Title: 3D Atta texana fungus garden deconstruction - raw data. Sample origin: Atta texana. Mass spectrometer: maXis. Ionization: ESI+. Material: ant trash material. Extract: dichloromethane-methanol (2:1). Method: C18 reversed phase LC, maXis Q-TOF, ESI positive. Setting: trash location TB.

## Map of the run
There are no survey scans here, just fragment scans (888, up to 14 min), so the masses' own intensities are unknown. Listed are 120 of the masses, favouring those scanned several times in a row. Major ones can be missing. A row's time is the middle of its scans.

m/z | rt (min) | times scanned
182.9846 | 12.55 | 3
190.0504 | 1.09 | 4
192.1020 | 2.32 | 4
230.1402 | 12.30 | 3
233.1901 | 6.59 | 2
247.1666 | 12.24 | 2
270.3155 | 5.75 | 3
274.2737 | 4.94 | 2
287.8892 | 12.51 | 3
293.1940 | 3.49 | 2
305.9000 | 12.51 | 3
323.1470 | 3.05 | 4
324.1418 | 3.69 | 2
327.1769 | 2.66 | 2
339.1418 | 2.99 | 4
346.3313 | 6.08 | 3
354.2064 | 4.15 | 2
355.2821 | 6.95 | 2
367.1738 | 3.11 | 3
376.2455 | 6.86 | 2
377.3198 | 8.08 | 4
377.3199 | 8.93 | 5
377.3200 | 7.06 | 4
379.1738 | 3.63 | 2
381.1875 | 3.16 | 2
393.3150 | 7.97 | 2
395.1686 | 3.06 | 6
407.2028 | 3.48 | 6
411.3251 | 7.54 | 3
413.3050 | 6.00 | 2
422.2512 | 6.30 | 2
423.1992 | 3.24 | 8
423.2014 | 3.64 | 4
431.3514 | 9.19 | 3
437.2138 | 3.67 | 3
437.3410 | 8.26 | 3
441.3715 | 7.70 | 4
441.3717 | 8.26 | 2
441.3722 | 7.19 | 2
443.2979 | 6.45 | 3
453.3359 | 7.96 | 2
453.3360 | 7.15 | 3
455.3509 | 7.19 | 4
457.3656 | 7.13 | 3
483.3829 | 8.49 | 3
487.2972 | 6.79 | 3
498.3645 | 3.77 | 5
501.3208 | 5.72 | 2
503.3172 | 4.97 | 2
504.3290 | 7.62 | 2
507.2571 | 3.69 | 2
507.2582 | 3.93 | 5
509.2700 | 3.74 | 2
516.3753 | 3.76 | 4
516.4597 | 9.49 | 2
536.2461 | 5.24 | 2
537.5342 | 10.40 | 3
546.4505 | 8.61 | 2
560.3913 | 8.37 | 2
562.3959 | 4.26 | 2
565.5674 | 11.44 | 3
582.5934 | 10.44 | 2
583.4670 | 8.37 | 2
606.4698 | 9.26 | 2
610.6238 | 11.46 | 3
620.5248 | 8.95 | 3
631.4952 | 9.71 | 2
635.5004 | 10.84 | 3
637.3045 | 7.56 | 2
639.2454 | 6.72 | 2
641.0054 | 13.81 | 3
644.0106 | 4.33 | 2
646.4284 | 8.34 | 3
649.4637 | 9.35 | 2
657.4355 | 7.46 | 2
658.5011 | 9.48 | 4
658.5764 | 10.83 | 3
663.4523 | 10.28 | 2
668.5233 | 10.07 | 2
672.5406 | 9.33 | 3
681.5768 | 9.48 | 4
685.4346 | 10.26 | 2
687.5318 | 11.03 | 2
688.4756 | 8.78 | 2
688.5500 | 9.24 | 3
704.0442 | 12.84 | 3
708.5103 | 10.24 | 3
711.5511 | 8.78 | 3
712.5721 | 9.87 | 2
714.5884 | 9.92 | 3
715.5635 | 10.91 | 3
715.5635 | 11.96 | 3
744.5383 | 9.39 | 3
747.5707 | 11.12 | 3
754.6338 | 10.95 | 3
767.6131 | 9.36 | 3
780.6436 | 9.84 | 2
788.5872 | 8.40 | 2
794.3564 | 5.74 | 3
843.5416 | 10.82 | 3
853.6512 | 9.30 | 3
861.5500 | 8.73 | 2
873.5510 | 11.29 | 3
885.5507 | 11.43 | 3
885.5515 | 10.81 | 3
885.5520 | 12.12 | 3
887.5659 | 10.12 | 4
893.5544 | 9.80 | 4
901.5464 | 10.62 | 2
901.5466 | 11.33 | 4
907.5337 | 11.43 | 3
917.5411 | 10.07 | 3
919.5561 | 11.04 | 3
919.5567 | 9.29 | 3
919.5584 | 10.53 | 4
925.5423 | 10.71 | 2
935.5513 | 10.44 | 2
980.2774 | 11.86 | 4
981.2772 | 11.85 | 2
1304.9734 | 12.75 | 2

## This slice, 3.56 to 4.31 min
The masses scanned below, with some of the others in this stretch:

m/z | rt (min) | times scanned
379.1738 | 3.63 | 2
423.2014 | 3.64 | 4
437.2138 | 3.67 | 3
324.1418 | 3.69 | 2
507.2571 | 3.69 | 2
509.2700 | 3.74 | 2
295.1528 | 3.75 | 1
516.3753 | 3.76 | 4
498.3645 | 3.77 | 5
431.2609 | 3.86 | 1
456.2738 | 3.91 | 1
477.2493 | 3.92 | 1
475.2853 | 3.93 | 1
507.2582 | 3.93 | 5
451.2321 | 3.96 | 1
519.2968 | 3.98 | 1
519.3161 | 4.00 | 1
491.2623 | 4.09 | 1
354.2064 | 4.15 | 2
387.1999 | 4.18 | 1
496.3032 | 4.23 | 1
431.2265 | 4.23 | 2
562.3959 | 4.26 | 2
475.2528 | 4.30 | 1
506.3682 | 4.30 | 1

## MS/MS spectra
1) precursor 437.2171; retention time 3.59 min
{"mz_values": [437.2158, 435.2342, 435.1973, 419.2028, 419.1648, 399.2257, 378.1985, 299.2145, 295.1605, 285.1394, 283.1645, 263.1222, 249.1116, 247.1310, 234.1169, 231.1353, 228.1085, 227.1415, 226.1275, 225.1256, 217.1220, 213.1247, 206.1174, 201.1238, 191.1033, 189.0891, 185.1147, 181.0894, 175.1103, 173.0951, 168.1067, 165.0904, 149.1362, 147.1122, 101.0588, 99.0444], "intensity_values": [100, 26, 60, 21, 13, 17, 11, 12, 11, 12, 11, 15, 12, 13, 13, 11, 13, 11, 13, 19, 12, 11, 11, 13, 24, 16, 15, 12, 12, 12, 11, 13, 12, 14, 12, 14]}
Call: Low-mass fragments fit 147.1122 C6H15N2O2+, 99.0444 C5H7O2+.

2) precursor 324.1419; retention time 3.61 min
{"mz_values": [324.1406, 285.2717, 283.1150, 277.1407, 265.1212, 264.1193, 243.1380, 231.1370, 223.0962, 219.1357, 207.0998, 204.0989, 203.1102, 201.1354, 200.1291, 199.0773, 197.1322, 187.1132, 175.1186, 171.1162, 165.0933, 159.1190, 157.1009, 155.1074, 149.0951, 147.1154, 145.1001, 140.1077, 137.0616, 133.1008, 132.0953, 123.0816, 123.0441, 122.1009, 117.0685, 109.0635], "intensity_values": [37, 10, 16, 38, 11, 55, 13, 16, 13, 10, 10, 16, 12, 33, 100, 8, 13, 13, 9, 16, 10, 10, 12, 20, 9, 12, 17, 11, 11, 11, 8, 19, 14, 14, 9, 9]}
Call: Low-mass fragments fit 171.1162 C13H15+, 157.1009 C12H13+, 140.1077 C8H14NO+, 133.1008 C10H13+, 123.0441 C7H7O2+.

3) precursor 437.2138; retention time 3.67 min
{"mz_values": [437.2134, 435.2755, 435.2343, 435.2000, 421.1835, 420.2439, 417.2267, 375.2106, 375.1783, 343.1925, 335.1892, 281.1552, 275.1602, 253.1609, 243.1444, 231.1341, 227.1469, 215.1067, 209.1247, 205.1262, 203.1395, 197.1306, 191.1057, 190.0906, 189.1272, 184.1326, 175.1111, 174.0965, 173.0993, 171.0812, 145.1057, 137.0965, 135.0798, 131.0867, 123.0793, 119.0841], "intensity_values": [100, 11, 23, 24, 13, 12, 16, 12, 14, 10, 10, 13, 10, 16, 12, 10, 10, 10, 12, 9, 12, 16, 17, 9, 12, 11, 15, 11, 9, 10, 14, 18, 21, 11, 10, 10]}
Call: Tentative composition C21H34NaO8+.

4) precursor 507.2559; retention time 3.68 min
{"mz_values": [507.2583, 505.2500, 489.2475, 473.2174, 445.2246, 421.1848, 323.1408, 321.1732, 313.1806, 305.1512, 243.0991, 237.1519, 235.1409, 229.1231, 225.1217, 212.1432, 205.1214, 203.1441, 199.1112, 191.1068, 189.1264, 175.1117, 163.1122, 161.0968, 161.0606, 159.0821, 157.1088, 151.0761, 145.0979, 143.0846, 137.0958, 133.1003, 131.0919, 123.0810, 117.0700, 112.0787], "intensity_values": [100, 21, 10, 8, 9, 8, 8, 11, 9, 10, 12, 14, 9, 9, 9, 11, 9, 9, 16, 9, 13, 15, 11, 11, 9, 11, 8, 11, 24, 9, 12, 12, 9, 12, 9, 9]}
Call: Tentative composition C27H39O9+. This scan alone may not settle the call.

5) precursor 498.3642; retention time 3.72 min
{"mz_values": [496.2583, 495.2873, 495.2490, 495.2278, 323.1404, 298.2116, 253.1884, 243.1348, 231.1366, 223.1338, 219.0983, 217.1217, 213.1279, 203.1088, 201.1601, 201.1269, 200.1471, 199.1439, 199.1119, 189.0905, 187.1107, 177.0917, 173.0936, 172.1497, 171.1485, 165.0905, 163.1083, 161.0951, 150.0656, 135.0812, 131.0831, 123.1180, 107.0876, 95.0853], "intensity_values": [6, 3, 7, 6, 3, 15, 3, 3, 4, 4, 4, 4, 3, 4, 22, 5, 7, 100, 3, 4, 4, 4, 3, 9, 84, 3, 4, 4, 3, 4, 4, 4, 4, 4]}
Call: Likely formula C25H47N5O5 ([M+H]+, ion C25H48N5O5+). (p = 0.76). Class: Carboxylic acids and derivatives.
Assigned peaks: 298.2116: C15H28N3O3+ | 223.1338: C13H19O3+ | 217.1217: C14H17O2+ | 201.1601: C10H21N2O2+ | 201.1269: C14H17O+ | 199.1439: C10H19N2O2+ | 189.0905: C12H13O2+ | 187.1107: C13H15O+ | 171.1485: C9H19N2O+ | 95.0853: C7H11+
Candidates for C25H47N5O5 [M+H]+, with the chance of each: CC(C)C(C=O)NC(=O)C(NC(=O)C(NC(=O)C(NC(=O)C(N)C(C)C)C(C)C)C(C)C)C(C)C (in silico) 0.12 | something else 0.88

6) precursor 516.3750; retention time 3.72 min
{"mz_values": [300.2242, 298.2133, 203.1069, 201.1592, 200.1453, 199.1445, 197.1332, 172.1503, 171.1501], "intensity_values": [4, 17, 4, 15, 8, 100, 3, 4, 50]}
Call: Tentative composition C25H50N5O6+. This ion alone may not settle the call. (p = 0.70).
Assigned peaks: 298.2133: C15H28N3O3+ | 203.1069: C13H15O2+ | 201.1592: C10H21N2O2+ | 199.1445: C10H19N2O2+

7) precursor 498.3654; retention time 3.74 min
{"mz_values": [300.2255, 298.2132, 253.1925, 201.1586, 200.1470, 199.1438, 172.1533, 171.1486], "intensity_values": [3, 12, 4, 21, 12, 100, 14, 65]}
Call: Likely formula C25H47N5O5 ([M+H]+, ion C25H48N5O5+). (p = 0.78). Class: Carboxylic acids and derivatives.
Assigned peaks: 298.2132: C15H28N3O3+ | 199.1438: C10H19N2O2+ | 171.1486: C9H19N2O+
Candidates for C25H47N5O5 [M+H]+, with the chance of each: CC(C)C(C=O)NC(=O)C(NC(=O)C(NC(=O)C(NC(=O)C(N)C(C)C)C(C)C)C(C)C)C(C)C (in silico) 0.12 | something else 0.88

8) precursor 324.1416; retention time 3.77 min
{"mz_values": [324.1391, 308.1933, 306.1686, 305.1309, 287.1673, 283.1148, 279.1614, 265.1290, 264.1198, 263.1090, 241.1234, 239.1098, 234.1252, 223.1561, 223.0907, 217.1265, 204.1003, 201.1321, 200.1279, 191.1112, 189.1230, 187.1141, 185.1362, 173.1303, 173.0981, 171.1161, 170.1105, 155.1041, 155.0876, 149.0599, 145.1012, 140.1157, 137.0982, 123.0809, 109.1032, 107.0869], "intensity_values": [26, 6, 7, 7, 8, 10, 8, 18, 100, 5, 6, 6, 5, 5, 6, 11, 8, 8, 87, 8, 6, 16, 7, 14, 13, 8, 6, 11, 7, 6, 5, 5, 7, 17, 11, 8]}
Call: Tentative composition C14H23NNaO6+. (p = 0.58).
Assigned peaks: 324.1391: precursor | 283.1148: C12H20NaO6+ (loss of C2H3N) | 264.1198: C12H19NNaO4+ (loss of C2H4O2) | 204.1003: C10H15NNaO2+ | 200.1279: C10H18NO3+ | 171.1161: C13H15+ | 155.1041: C7H16NaO2+ | 149.0599: C9H9O2+ | 145.1012: C11H13+ | 123.0809: C8H11O+

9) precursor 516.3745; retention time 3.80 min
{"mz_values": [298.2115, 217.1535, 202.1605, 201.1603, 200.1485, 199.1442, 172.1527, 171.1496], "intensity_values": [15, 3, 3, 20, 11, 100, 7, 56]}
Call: Tentative composition C25H50N5O6+. This ion alone may not settle the call. (p = 0.73).
Assigned peaks: 298.2115: C15H28N3O3+ | 201.1603: C10H21N2O2+ | 199.1442: C10H19N2O2+ | 171.1496: C9H19N2O+

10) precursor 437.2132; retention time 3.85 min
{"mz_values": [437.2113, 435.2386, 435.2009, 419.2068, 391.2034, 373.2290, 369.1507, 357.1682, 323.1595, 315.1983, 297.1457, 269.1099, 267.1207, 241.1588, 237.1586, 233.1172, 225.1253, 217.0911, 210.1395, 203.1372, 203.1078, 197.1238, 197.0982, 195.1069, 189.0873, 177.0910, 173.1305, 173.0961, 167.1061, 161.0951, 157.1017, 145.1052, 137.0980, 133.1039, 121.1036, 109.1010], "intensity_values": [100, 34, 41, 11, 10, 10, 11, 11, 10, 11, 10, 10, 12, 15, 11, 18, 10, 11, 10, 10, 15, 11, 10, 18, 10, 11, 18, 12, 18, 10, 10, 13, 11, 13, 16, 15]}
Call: Losses from the precursor: C5H8 to 369.1507. Low-mass fragments fit 157.1017 C12H13+, 109.1010 C8H13+.

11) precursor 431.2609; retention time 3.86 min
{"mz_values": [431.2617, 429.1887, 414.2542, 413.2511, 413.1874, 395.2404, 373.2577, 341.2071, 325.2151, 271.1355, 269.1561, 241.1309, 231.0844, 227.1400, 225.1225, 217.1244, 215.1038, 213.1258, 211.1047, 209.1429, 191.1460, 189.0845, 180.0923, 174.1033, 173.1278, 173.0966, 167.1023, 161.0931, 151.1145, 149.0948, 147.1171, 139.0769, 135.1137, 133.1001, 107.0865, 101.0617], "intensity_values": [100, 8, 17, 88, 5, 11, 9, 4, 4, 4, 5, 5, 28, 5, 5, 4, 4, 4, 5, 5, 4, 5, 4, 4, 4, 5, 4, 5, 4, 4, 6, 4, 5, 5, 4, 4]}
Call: Losses from the precursor: H2O to 413.2511, 2 H2O to 395.2404. Low-mass fragments fit 147.1171 C11H15+.

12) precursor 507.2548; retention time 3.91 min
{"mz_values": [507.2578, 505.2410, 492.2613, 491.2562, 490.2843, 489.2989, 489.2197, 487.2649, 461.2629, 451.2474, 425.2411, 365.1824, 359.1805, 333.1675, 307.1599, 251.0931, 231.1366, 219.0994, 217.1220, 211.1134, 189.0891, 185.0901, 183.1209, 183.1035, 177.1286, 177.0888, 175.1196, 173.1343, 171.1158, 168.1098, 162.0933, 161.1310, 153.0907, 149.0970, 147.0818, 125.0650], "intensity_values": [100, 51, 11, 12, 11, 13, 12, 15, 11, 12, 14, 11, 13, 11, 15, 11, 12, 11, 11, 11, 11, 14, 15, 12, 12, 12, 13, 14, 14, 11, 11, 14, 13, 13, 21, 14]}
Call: Tentative composition C25H40NaO9+. This scan alone may not settle the call.

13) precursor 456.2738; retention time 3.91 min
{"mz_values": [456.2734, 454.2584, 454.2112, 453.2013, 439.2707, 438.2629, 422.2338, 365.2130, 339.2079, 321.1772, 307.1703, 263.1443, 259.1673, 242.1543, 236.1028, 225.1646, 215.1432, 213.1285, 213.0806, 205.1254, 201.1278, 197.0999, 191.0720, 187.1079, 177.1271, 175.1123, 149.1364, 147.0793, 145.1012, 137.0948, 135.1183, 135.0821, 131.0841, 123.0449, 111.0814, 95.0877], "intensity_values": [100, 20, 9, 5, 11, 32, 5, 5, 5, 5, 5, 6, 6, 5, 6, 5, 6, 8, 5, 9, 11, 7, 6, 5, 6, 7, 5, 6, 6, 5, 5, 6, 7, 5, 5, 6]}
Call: Tentative composition C27H38NO5+.

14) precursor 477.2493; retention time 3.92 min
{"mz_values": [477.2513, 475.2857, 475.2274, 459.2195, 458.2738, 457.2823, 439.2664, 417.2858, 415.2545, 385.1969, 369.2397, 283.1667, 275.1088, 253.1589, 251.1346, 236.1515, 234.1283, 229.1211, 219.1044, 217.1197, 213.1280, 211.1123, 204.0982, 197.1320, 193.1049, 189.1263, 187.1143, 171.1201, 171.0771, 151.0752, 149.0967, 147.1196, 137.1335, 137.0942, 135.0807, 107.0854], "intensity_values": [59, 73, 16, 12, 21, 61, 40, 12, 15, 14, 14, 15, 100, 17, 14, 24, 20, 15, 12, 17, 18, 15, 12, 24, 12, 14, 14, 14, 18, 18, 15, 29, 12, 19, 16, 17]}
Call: Low-mass fragments fit 149.0967 C10H13O+, 135.0807 C9H11O+, 107.0854 C8H11+.

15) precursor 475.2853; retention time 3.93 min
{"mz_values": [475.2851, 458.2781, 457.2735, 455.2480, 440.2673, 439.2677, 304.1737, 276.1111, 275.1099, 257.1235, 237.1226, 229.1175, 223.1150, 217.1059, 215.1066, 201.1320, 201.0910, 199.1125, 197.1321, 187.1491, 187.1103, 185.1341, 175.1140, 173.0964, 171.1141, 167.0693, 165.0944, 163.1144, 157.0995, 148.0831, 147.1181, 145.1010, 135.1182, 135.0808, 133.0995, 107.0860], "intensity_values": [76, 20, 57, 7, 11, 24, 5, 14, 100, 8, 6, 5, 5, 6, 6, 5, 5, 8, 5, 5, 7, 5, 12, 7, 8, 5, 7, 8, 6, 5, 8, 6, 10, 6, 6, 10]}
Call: Tentative composition C28H43O4S+. This scan alone may not settle the call. (p = 0.81).
Assigned peaks: 475.2851: precursor | 439.2677: C28H39O2S+ (loss of 2 H2O) | 275.1099: C16H19O2S+ | 223.1150: C13H19OS+ | 215.1066: C14H15O2+ | 201.0910: C13H13O2+ | 199.1125: C14H15O+ | 197.1321: C15H17+ | 175.1140: C9H19OS+ | 173.0964: C12H13O+ | 167.0693: C9H11O3+ | 165.0944: C7H17O2S+ | 163.1144: C8H19OS+ | 145.1010: C11H13+ | 135.0808: C9H11O+ | 107.0860: C8H11+
Candidates for C28H42O4S [M+H]+, with the chance of each: Lunacalcipol, C=C1C(=CC=C2CCCC3(C)C(C(C)CC=CS(=O)(=O)C(C)(C)C)=CCC23)CC(O)CC1O 0.33 | something else 0.67

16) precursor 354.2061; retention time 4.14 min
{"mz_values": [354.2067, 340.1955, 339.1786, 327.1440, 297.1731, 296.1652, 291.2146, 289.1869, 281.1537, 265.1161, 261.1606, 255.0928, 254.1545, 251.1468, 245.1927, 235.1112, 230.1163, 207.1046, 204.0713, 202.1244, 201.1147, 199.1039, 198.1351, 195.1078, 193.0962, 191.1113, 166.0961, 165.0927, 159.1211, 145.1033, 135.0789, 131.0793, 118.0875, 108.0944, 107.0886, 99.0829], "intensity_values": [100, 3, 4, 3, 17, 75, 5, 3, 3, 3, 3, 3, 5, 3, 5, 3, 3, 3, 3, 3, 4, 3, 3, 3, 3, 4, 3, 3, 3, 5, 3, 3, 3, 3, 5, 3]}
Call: The ion is C22H28NO3+. (p = 0.96).
Assigned peaks: 354.2067: precursor | 297.1731: C19H23NO2+• | 296.1652: C19H22NO2+ (loss of C3H6O) | 254.1545: C17H20NO+ | 230.1163: C14H16NO2+

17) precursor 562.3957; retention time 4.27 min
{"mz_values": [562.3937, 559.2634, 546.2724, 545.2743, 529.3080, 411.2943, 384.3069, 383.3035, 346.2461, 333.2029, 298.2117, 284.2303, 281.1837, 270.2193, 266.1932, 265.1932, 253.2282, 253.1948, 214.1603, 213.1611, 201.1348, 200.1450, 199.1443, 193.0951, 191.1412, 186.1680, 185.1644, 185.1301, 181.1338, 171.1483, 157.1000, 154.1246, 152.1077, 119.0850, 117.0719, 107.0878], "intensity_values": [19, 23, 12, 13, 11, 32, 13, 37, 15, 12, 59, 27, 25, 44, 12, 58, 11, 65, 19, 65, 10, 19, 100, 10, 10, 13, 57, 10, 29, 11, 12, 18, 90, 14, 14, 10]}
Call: Likely formula C30H51N5O5 ([M+H]+, ion C30H52N5O5+). (p = 0.91). Class: Carboxylic acids and derivatives.
Assigned peaks: 562.3937: precursor | 411.2943: C21H39N4O4+ | 333.2029: C18H27N3O3+• | 298.2117: C15H28N3O3+ | 281.1837: C13H23N5O2+• | 253.2282: C15H29N2O+ | 253.1948: C19H25+ | 201.1348: C8H17N4O2+ | 199.1443: C10H19N2O2+ | 185.1644: C10H21N2O+ | 181.1338: C10H17N2O+ | 171.1483: C9H19N2O+ | 152.1077: C9H14NO+ | 119.0850: C9H11+

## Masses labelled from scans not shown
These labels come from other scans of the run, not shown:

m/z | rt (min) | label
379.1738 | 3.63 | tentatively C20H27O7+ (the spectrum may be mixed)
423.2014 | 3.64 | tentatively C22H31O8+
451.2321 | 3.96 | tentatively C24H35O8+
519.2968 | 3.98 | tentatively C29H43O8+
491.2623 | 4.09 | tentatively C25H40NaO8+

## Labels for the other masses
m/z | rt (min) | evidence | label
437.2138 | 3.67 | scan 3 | tentatively C21H34NaO8+
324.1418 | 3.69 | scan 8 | tentatively C14H23NNaO6+
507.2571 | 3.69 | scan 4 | tentatively C27H39O9+
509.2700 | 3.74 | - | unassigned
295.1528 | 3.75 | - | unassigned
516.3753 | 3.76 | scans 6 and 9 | tentatively C25H50N5O6+
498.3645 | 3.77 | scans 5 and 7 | probably C25H47N5O5 [M+H]+
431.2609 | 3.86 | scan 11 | unassigned
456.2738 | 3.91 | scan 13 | tentatively C27H38NO5+
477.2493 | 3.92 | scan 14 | unassigned
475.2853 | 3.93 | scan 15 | tentatively C28H43O4S+
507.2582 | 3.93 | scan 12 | tentatively C25H40NaO9+
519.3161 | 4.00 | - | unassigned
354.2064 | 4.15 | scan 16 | C22H28NO3+
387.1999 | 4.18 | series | probably a PEG-type polymer or detergent, in a series with steps of C2H4O
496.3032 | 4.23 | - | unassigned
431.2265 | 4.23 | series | probably a PEG-type polymer or detergent, in a series with steps of C2H4O
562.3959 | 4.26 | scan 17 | probably C30H51N5O5 [M+H]+
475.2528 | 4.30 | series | probably a PEG-type polymer or detergent, in a series with steps of C2H4O
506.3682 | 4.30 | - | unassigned